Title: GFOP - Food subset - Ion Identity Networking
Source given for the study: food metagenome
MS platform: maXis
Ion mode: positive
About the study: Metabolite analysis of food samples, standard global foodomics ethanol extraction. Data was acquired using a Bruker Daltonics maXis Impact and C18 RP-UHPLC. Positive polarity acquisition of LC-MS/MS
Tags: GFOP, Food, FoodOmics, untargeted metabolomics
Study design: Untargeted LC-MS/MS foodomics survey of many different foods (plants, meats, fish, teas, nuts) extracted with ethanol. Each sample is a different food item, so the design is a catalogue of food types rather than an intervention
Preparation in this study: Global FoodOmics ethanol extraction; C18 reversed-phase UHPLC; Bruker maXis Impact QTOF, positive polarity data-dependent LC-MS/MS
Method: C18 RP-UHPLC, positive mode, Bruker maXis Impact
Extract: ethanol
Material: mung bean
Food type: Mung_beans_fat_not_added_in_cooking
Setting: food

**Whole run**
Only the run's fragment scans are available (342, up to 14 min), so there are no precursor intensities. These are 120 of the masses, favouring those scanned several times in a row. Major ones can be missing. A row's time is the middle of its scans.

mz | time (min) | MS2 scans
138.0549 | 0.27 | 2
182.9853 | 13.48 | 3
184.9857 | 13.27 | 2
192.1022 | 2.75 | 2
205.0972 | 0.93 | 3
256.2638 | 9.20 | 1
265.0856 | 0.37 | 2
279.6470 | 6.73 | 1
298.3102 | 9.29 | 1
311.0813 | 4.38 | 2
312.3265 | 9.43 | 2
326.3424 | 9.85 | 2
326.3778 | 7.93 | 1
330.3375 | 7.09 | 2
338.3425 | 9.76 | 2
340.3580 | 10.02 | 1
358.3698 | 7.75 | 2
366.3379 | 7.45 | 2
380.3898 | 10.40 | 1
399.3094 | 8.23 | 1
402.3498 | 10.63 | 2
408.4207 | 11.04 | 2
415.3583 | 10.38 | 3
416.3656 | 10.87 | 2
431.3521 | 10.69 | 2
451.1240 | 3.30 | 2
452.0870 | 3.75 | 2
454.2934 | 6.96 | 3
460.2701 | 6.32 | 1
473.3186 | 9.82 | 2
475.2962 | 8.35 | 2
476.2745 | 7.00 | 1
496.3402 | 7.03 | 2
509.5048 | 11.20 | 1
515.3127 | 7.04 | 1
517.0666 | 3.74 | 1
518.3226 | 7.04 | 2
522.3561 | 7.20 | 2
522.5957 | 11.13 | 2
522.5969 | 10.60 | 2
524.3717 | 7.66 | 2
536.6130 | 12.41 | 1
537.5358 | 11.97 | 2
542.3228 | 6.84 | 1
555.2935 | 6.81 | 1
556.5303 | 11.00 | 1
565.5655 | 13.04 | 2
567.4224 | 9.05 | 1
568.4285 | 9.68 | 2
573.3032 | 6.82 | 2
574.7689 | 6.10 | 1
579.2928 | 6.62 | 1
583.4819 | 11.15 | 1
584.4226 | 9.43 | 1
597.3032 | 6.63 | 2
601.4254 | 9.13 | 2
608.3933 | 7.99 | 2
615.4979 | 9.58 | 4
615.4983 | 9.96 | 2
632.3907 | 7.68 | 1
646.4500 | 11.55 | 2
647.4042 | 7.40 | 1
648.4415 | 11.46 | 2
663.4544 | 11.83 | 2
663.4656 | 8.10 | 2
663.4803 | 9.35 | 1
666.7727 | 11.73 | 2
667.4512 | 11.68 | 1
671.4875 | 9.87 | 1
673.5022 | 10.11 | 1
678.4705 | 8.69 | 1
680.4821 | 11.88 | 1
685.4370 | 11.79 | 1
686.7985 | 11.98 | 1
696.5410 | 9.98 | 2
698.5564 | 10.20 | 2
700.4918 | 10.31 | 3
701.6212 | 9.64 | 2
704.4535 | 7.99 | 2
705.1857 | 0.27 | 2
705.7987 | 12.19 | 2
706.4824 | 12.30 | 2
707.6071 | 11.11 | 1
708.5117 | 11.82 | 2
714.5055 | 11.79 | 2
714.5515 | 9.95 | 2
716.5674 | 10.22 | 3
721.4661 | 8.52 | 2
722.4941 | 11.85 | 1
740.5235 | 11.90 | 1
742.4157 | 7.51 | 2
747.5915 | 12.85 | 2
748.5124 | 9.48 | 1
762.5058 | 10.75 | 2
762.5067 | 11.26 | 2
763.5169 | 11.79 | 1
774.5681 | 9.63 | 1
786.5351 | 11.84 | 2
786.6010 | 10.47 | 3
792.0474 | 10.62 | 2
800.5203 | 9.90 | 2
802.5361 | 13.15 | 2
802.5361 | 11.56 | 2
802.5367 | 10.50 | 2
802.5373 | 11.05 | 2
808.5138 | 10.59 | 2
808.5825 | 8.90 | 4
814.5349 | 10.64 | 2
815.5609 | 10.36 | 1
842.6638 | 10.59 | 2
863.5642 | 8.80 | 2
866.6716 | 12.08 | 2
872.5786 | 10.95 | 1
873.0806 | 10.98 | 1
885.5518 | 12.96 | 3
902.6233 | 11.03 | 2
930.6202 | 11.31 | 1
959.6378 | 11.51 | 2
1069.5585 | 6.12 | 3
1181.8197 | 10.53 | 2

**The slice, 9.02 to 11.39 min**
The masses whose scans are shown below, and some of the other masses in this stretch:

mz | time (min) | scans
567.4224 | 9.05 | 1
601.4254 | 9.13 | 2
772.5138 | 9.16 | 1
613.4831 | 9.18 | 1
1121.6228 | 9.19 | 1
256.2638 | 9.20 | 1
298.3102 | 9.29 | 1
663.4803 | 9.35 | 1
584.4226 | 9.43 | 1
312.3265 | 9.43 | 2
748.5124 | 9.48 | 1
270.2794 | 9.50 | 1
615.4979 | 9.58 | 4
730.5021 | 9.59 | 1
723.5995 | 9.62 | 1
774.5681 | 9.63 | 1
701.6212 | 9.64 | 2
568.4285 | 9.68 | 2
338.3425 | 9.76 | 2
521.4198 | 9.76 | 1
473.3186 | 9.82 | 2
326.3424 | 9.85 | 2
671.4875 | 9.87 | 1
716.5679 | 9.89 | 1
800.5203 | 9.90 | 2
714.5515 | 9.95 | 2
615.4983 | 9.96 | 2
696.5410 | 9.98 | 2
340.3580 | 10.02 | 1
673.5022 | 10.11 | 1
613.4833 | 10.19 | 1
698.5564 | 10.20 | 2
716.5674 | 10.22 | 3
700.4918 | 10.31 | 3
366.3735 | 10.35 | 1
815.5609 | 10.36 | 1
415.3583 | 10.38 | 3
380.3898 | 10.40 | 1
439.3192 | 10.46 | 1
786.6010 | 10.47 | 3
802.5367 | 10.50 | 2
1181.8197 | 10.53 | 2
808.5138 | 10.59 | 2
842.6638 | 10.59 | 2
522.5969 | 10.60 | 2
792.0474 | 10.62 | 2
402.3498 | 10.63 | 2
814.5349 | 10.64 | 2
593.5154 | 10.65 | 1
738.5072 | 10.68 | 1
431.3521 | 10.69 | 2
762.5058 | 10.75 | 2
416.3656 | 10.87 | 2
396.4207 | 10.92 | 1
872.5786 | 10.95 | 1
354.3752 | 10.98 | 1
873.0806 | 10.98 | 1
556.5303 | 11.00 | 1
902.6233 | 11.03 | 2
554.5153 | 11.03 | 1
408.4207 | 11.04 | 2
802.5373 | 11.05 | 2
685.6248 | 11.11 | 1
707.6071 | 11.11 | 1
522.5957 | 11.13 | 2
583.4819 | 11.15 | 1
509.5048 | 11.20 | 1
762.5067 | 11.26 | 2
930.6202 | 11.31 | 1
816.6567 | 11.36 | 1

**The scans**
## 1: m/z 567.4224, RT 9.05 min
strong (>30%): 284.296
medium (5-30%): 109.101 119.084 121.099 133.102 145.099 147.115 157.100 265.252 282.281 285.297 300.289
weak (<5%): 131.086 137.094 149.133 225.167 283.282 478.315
Low-mass fragments fit 133.102 C10H13+, 109.101 C8H13+.

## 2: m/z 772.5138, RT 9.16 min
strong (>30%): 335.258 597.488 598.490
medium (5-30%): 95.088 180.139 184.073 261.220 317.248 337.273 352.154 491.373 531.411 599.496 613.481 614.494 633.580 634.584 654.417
Likely the lipid PS 35:3 (C41H74NO10P, [M+H]+).
Assigned peaks: 597.488 C39H65O4+; 491.373 C30H51O5+; 352.154 C21H22NO4+; 337.273 C21H37O3+; 335.258 C21H35O3+; 317.248 C21H33O2+; 184.073 C5H15NO4P+; 180.139 C11H18NO+

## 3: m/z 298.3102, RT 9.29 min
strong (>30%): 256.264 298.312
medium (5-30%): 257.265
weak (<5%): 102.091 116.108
C19H40NO+; most likely C19H39NO as [M+H]+. No structure assigned.
Assigned peaks: 298.312 C19H40NO+ (precursor); 256.264 C16H34NO+; 116.108 C6H14NO+; 102.091 C5H12NO+
Candidates for C19H39NO [M+H]+, with the chance of each: Hexadecanoic acid propylamide, CCCCCCCCCCCCCCCC(=O)NCCC 15%; Palmitoylisopropylamide, CCCCCCCCCCCCCCCC(=O)NC(C)C 9%; not listed 76%

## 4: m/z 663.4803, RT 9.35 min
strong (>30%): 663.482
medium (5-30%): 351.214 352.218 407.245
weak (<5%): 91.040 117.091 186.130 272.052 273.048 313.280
C37H68NaO8+; most likely C37H68O8 as [M+Na]+. No structure assigned.

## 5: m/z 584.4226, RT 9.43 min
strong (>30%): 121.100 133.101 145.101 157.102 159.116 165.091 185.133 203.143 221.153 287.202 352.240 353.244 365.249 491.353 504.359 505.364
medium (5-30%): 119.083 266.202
Low-mass fragments fit 159.116 C12H15+, 145.101 C11H13+, 133.101 C10H13+.

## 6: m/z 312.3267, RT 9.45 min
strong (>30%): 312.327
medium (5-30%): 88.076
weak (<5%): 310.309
C20H42NO+; most likely C20H41NO as [M+H]+. No structure assigned.
Assigned peaks: 312.327 C20H42NO+ (precursor); 88.076 C4H10NO+
Candidates for C20H41NO [M+H]+, with the chance of each: 4-hexadecylmorpholine, CCCCCCCCCCCCCCCCN1CCOCC1 34%; not listed 66%

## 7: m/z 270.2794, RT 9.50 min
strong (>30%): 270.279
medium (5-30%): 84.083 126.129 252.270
Composition C17H36NO+; not identified further. A better scan would help confirm this.

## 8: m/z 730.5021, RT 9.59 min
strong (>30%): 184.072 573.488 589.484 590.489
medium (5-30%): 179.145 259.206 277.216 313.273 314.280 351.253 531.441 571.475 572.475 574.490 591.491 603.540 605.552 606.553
Tentative composition C39H73NO9P+.
Assigned peaks: 589.484 C37H65O5+; 573.488 C37H65O4+; 531.441 C34H59O4+; 351.253 C21H35O4+; 313.273 C19H37O3+; 277.216 C18H29O2+; 259.206 C18H27O+; 184.072 C5H15NO4P+

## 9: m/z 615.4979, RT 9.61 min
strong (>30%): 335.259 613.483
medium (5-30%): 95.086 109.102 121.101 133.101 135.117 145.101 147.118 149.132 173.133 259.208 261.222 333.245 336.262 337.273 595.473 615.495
Composition C39H67O5+; not identified further.

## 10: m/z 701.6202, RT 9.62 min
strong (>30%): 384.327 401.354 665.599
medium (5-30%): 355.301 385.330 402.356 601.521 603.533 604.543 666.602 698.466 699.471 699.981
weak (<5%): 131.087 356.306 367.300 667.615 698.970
Tentative composition C44H81N2O4+. Class: Fatty Acyls.
Assigned peaks: 665.599 C44H77N2O2+; 603.533 C39H71O4+; 601.521 C39H69O4+; 401.354 C26H45N2O+; 384.327 C26H42NO+; 367.300 C26H39O+; 355.301 C25H39O+
Candidates for C44H80N2O4 [M+H]+, with the chance of each: CCCCCCC(O)CCCCCCCCCCC(=O)NCc1cccc(CNC(=O)CCCCCCCCCCC(O)CCCCCC)c1 28%; CCCCCCC(O)CCCCCCCCCCC(=O)NCc1ccc(CNC(=O)CCCCCCCCCCC(O)CCCCCC)cc1 17%; CCCCCCCC(O)CCCCCCCCCC(=O)NCc1cccc(CNC(=O)CCCCCCCCCC(O)CCCCCCC)c1 3%; not listed 52%

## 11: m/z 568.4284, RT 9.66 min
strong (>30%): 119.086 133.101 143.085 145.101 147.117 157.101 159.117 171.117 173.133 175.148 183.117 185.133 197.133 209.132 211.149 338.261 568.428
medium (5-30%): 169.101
Low-mass fragments fit 173.133 C13H17+, 171.117 C13H15+, 169.101 C13H13+, 159.117 C12H15+, 157.101 C12H13+, 147.117 C11H15+, 145.101 C11H13+, 143.085 C11H11+, 133.101 C10H13+, 119.086 C9H11+. Candidate ion formulas, none certain: C36H59NO2P+, score 0.14.

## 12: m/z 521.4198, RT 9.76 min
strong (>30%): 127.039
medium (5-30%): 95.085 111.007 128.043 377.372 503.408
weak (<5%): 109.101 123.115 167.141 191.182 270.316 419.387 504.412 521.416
Tentative composition C32H57O5+.
Assigned peaks: 521.416 C32H57O5+ (precursor); 503.408 C32H55O4+; 419.387 C28H51O2+; 127.039 C6H7O3+; 111.007 C5H3O3+; 109.101 C8H13+; 95.085 C7H11+

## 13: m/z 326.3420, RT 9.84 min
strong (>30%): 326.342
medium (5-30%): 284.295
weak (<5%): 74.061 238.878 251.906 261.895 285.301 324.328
Tentative composition C21H44NO+.
Assigned peaks: 326.342 C21H44NO+ (precursor); 284.295 C18H38NO+; 74.061 C3H8NO+

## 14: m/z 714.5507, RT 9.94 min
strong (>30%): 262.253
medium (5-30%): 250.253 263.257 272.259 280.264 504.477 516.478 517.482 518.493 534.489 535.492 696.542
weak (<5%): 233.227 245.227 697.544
Tentatively the lipid HexCer 34:2;O3 (C40H75NO9, [M+H]+).
Assigned peaks: 696.542 C40H74NO8+; 534.489 C34H64NO3+; 518.493 C34H64NO2+; 516.478 C34H62NO2+; 504.477 C33H62NO2+; 280.264 C18H34NO+; 272.259 C16H34NO2+; 262.253 C18H32N+; 250.253 C17H32N+; 233.227 C17H29+

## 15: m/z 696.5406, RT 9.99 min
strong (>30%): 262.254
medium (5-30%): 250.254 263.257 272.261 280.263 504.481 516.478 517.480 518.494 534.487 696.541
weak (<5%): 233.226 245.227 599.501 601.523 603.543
Elutes with scan 14, and the two masses fit one molecule, C40H75NO9, as [M+H]+ there and [M+H-H2O]+ here. The ion is then C40H74NO8+.

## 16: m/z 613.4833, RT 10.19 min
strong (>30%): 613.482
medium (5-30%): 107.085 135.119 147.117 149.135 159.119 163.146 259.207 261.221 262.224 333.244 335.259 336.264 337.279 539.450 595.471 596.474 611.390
Composition C39H65O5+; not identified further. A better scan would help confirm this.

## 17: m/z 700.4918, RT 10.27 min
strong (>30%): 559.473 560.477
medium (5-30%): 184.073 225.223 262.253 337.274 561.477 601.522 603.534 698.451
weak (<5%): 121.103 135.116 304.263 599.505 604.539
Composition C38H71NO8P+; not identified further. Class: Glycerophospholipids. A better scan would help confirm this.
Assigned peaks: 559.473 C36H63O4+; 337.274 C21H37O3+; 262.253 C18H32N+; 184.073 C5H15NO4P+; 135.116 C10H15+

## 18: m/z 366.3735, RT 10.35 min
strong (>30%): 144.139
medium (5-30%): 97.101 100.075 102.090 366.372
C24H48NO+; most likely C24H47NO as [M+H]+. No structure assigned.
Assigned peaks: 366.372 C24H48NO+ (precursor); 144.139 C8H18NO+; 97.101 C7H13+

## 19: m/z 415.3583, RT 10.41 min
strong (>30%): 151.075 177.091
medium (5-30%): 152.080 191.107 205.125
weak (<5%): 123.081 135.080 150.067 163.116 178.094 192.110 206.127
Tentative composition C28H47O2+.
Assigned peaks: 191.107 C12H15O2+; 177.091 C11H13O2+; 151.075 C9H11O2+
Candidates for C28H46O2 [M+H]+, with the chance of each: CC(C)=CCCC(C)CCCC(C)CCCC1(C)CCc2cc(O)c(C)c(C)c2O1 28%; CC(C)=CCCC(C)CCCC(C)CCCC1(C)CCc2c(C)c(O)cc(C)c2O1 13%; not listed 59%

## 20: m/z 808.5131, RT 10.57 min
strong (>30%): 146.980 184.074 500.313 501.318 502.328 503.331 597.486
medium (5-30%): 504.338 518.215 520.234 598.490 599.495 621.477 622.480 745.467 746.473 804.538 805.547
Tentatively the lipid PC 36:7;O2 (C44H74NO10P, [M+H]+).
Assigned peaks: 746.473 C42H69NO8P+; 745.467 C42H68NO8P+•; 622.480 C33H69NO7P+; 518.215 C23H37NO10P+; 502.328 C26H49NO6P+; 500.313 C26H47NO6P+; 184.074 C5H15NO4P+; 146.980 C3HNO6+•

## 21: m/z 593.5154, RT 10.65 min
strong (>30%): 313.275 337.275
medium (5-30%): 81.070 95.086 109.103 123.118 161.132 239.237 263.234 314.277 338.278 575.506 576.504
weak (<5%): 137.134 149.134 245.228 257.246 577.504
Tentative composition C37H69O5+.
Assigned peaks: 337.275 C21H37O3+; 313.275 C19H37O3+; 239.237 C16H31O+; 161.132 C12H17+; 123.118 C9H15+; 95.086 C7H11+; 81.070 C6H9+

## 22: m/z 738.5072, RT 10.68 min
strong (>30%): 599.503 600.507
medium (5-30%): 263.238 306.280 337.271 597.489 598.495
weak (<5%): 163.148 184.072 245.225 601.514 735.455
C41H73NO8P+; most likely C41H72NO8P as [M+H]+. No structure assigned. Class: Glycerophospholipids.
Assigned peaks: 599.503 C39H67O4+; 597.489 C39H65O4+; 306.280 C20H36NO+; 245.225 C18H29+
Candidates for C41H72NO8P [M+H]+, with the chance of each: CCCCCC=CCC=CCCCCCCCC(=O)OCC(COP(=O)(O)NCC=O)OC(=O)CCCCCCCC=CCC=CCCCCC 23%; CCCCCC=CCC=CCCCCCCCC(=O)OCC(COP(=O)(O)OCC=N)OC(=O)CCCCCCCC=CCC=CCCCCC (in silico) 3%; not listed 74%

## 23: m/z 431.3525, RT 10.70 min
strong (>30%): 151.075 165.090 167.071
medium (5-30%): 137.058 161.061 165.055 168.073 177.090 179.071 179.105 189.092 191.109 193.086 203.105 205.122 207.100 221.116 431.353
C28H47O3+; most likely C28H46O3 as [M+H]+. No structure assigned.
Assigned peaks: 431.353 C28H47O3+ (precursor); 221.116 C13H17O3+; 205.122 C13H17O2+; 193.086 C11H13O3+; 189.092 C12H13O2+; 177.090 C11H13O2+; 167.071 C9H11O3+; 165.090 C10H13O2+; 165.055 C9H9O3+; 151.075 C9H11O2+
Candidates for C28H46O3 [M+H]+, with the chance of each: CC1=C(C)C2=C(CCC(C)(CCCC(C)CCCC(C)CCCC(C)C)O2)C(=O)C1=O 11%; CC(=CCC1=C(O)C(C)=C(C)C(=O)C1=O)CCCC(C)CCCC(C)CCCC(C)C 6%; Cc1c(O)cc2c(c1C)OC(C)(CCCC(C)CCCC(C)CCCC(C)C)CC2=O 5%; Cc1c(O)cc2c(c1C=O)OC(C)(CCCC(C)CCCC(C)CCCC(C)C)CC2 3%; not listed 75%

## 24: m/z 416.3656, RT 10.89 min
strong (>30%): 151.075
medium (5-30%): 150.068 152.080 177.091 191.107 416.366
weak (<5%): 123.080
Candidate ion formulas, none certain: C24H51NO2P+, score 0.17.

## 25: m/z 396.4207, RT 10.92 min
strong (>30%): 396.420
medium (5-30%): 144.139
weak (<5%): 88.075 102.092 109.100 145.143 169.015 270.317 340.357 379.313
C26H54NO+; most likely C26H53NO as [M+H]+. No structure assigned.
Assigned peaks: 396.420 C26H54NO+ (precursor); 340.357 C22H46NO+; 144.139 C8H18NO+; 102.092 C5H12NO+; 88.075 C4H10NO+

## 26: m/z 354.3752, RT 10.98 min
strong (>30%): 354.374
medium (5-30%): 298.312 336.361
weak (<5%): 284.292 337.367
Tentative composition C23H48NO+. A better scan would help confirm this.

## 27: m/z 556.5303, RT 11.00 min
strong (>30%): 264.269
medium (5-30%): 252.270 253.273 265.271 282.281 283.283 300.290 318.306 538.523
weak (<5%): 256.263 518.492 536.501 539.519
Likely the lipid Cer 34:0;O3 (C34H69NO4, [M+H]+). A better scan would help confirm this.
Assigned peaks: 300.290 C18H38NO2+; 264.269 C18H34N+; 256.263 C16H34NO+

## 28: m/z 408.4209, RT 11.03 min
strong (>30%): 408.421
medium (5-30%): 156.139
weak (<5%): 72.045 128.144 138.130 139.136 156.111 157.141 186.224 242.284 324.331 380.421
C27H54NO+; most likely C27H53NO as [M+H]+. No structure assigned.
Assigned peaks: 408.421 C27H54NO+ (precursor); 242.284 C16H36N+; 156.139 C9H18NO+; 128.144 C8H18N+; 72.045 C3H6NO+

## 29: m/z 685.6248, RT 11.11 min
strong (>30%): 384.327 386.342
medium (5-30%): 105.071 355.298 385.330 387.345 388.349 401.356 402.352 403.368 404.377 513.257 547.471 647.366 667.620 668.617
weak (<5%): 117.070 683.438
Candidate ion formulas, none certain: C44H81N2O3+, score 0.13.

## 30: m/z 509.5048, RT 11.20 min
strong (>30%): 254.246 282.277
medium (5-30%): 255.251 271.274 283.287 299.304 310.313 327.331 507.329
Composition C32H65N2O2+; not identified further. A better scan would help confirm this.

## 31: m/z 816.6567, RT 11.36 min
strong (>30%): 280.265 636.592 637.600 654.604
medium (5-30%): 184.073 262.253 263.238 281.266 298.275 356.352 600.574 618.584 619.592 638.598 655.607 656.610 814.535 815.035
Tentatively the lipid HexCer 40:1;O4 (C46H89NO10, [M+H]+).
Assigned peaks: 654.604 C40H80NO5+; 636.592 C40H78NO4+; 618.584 C40H76NO3+; 356.352 C22H46NO2+; 298.275 C18H36NO2+; 263.238 C18H31O+; 262.253 C18H32N+

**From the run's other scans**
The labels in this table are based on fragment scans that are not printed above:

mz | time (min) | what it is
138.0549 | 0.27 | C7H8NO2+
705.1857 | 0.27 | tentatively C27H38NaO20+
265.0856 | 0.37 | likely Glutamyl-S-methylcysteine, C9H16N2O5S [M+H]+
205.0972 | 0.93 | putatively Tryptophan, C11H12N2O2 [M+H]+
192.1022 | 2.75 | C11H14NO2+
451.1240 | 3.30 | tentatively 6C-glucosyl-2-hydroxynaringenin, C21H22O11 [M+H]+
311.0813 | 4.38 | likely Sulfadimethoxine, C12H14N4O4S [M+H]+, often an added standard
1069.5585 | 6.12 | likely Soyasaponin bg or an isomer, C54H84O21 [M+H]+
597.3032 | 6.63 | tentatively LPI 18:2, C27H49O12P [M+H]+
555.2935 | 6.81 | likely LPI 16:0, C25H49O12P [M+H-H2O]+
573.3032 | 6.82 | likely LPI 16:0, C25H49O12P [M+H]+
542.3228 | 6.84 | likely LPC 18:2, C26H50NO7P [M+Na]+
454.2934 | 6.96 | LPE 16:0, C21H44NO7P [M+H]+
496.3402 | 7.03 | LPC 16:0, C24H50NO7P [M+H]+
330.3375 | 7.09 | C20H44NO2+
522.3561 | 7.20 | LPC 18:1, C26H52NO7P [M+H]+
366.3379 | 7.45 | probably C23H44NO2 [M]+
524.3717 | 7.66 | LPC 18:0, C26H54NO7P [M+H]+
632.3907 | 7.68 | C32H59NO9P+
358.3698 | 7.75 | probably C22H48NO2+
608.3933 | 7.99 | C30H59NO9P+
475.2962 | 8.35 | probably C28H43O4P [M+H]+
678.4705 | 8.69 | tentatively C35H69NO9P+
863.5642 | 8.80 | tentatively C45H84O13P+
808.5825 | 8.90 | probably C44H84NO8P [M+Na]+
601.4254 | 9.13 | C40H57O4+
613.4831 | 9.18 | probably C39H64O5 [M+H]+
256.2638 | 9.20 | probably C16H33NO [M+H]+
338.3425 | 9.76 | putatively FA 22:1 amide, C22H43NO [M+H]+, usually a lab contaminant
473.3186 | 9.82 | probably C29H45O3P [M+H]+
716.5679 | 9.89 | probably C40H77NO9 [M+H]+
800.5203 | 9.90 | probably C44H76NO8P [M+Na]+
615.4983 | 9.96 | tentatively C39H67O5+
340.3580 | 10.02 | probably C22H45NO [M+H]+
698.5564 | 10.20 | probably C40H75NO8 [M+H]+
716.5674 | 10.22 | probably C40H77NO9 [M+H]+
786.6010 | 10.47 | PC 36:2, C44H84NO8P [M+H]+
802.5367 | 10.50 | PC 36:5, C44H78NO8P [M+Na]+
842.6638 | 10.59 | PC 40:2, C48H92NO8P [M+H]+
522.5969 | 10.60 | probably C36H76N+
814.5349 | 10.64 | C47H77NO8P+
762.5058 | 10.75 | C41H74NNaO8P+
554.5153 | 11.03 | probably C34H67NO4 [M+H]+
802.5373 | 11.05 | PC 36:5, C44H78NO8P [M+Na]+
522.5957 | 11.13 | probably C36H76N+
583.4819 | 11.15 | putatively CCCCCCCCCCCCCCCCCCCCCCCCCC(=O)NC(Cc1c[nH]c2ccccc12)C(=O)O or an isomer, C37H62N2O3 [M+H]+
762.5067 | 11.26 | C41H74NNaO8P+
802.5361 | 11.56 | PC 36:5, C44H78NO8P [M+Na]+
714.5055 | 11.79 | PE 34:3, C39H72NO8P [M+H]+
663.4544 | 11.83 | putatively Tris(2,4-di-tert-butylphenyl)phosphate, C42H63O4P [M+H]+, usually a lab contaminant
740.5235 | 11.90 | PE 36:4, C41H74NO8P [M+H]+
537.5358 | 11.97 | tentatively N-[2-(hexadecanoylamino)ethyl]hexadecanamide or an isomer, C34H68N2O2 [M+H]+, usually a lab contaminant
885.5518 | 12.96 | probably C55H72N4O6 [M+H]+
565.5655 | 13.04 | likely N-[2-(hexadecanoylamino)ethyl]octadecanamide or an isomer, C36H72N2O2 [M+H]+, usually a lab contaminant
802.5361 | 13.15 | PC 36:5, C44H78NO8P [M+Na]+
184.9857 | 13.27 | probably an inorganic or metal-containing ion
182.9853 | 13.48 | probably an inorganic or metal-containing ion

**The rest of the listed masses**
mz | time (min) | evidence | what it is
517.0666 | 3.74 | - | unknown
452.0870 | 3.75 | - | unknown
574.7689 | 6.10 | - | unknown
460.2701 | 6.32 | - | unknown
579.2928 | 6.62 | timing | probably [M+H-H2O]+ of the molecule that gives 597.3032 (tentatively LPI 18:2)
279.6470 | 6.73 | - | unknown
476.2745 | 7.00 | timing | probably [M+Na]+ of the molecule that gives 454.2934 (LPE 16:0)
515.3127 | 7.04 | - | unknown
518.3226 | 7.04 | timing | probably [M+Na]+ of the molecule that gives 496.3402 (LPC 16:0)
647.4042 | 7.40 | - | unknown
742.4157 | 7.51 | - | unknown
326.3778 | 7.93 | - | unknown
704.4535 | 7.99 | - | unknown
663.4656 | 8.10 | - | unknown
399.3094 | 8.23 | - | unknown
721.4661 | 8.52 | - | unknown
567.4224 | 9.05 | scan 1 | unknown
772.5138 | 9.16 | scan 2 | likely PS 35:3, C41H74NO10P [M+H]+
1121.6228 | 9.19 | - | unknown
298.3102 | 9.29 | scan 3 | probably C19H39NO [M+H]+
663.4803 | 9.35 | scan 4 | probably C37H68O8 [M+Na]+
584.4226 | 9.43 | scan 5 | unknown
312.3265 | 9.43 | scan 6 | probably C20H41NO [M+H]+
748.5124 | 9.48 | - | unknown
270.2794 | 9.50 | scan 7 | probably C17H36NO+
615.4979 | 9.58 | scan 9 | probably C39H67O5+
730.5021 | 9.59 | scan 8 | tentatively C39H73NO9P+
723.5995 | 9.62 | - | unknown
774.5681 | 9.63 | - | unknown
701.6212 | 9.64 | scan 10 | tentatively C44H81N2O4+
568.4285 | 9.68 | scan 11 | unknown
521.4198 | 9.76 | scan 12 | tentatively C32H57O5+
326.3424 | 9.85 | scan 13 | tentatively C21H44NO+
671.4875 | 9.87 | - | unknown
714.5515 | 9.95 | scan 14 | tentatively HexCer 34:2;O3, C40H75NO9 [M+H]+
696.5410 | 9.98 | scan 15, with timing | probably [M+H-H2O]+ of the molecule that gives 714.5515 (tentatively HexCer 34:2;O3)
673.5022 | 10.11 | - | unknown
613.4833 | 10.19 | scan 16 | probably C39H65O5+
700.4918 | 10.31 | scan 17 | probably C38H71NO8P+
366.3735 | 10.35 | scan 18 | probably C24H47NO [M+H]+
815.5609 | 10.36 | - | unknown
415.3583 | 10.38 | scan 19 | tentatively C28H47O2+
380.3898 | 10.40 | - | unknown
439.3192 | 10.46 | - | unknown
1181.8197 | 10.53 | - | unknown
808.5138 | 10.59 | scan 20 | tentatively PC 36:7;O2, C44H74NO10P [M+H]+
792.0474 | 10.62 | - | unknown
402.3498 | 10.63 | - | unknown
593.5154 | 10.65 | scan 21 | tentatively C37H69O5+
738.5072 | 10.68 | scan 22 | probably C41H72NO8P [M+H]+
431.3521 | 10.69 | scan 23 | probably C28H46O3 [M+H]+
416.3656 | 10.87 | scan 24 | unknown
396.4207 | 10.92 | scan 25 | probably C26H53NO [M+H]+
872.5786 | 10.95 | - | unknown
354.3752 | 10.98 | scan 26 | tentatively C23H48NO+
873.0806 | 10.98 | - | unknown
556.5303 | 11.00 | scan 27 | likely Cer 34:0;O3, C34H69NO4 [M+H]+
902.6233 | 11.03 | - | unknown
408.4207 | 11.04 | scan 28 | probably C27H53NO [M+H]+
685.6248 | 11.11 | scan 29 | unknown
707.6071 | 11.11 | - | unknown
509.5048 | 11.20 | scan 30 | probably C32H65N2O2+
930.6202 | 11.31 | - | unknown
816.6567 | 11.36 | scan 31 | tentatively HexCer 40:1;O4, C46H89NO10 [M+H]+
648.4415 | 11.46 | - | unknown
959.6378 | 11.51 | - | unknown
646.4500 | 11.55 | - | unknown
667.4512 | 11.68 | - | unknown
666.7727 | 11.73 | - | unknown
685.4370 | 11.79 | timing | probably [M+Na]+ of the molecule that gives 663.4544 (putatively Tris(2,4-di-tert-butylphenyl)phosphate), usually a lab contaminant
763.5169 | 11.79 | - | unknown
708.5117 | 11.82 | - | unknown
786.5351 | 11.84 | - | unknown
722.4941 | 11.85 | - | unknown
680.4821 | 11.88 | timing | probably [M+NH4]+ of the molecule that gives 663.4544 (putatively Tris(2,4-di-tert-butylphenyl)phosphate), usually a lab contaminant
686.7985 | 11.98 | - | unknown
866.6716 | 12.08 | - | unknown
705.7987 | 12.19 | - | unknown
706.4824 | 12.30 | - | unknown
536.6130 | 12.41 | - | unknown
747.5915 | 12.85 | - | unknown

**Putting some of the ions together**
- At 6.63 min, 2 masses probably come from one molecule, tentatively LPI 18:2 (C27H49O12P): 597.3032 [M+H]+ and 579.2928 [M+H-H2O]+.
- At 6.96 min, 2 masses probably come from one molecule, LPE 16:0 (C21H44NO7P): 454.2934 [M+H]+ and 476.2745 [M+Na]+.
- At 7.03 min, 2 masses probably come from one molecule, LPC 16:0 (C24H50NO7P): 496.3402 [M+H]+ and 518.3226 [M+Na]+.
- At 9.95 min, 2 masses probably come from one molecule, tentatively HexCer 34:2;O3 (C40H75NO9): 714.5515 [M+H]+ and 696.5410 [M+H-H2O]+.
- At 11.83 min, 3 masses probably come from one molecule, putatively Tris(2,4-di-tert-butylphenyl)phosphate (C42H63O4P), usually a lab contaminant: 663.4544 [M+H]+, 685.4370 [M+Na]+ and 680.4821 [M+NH4]+.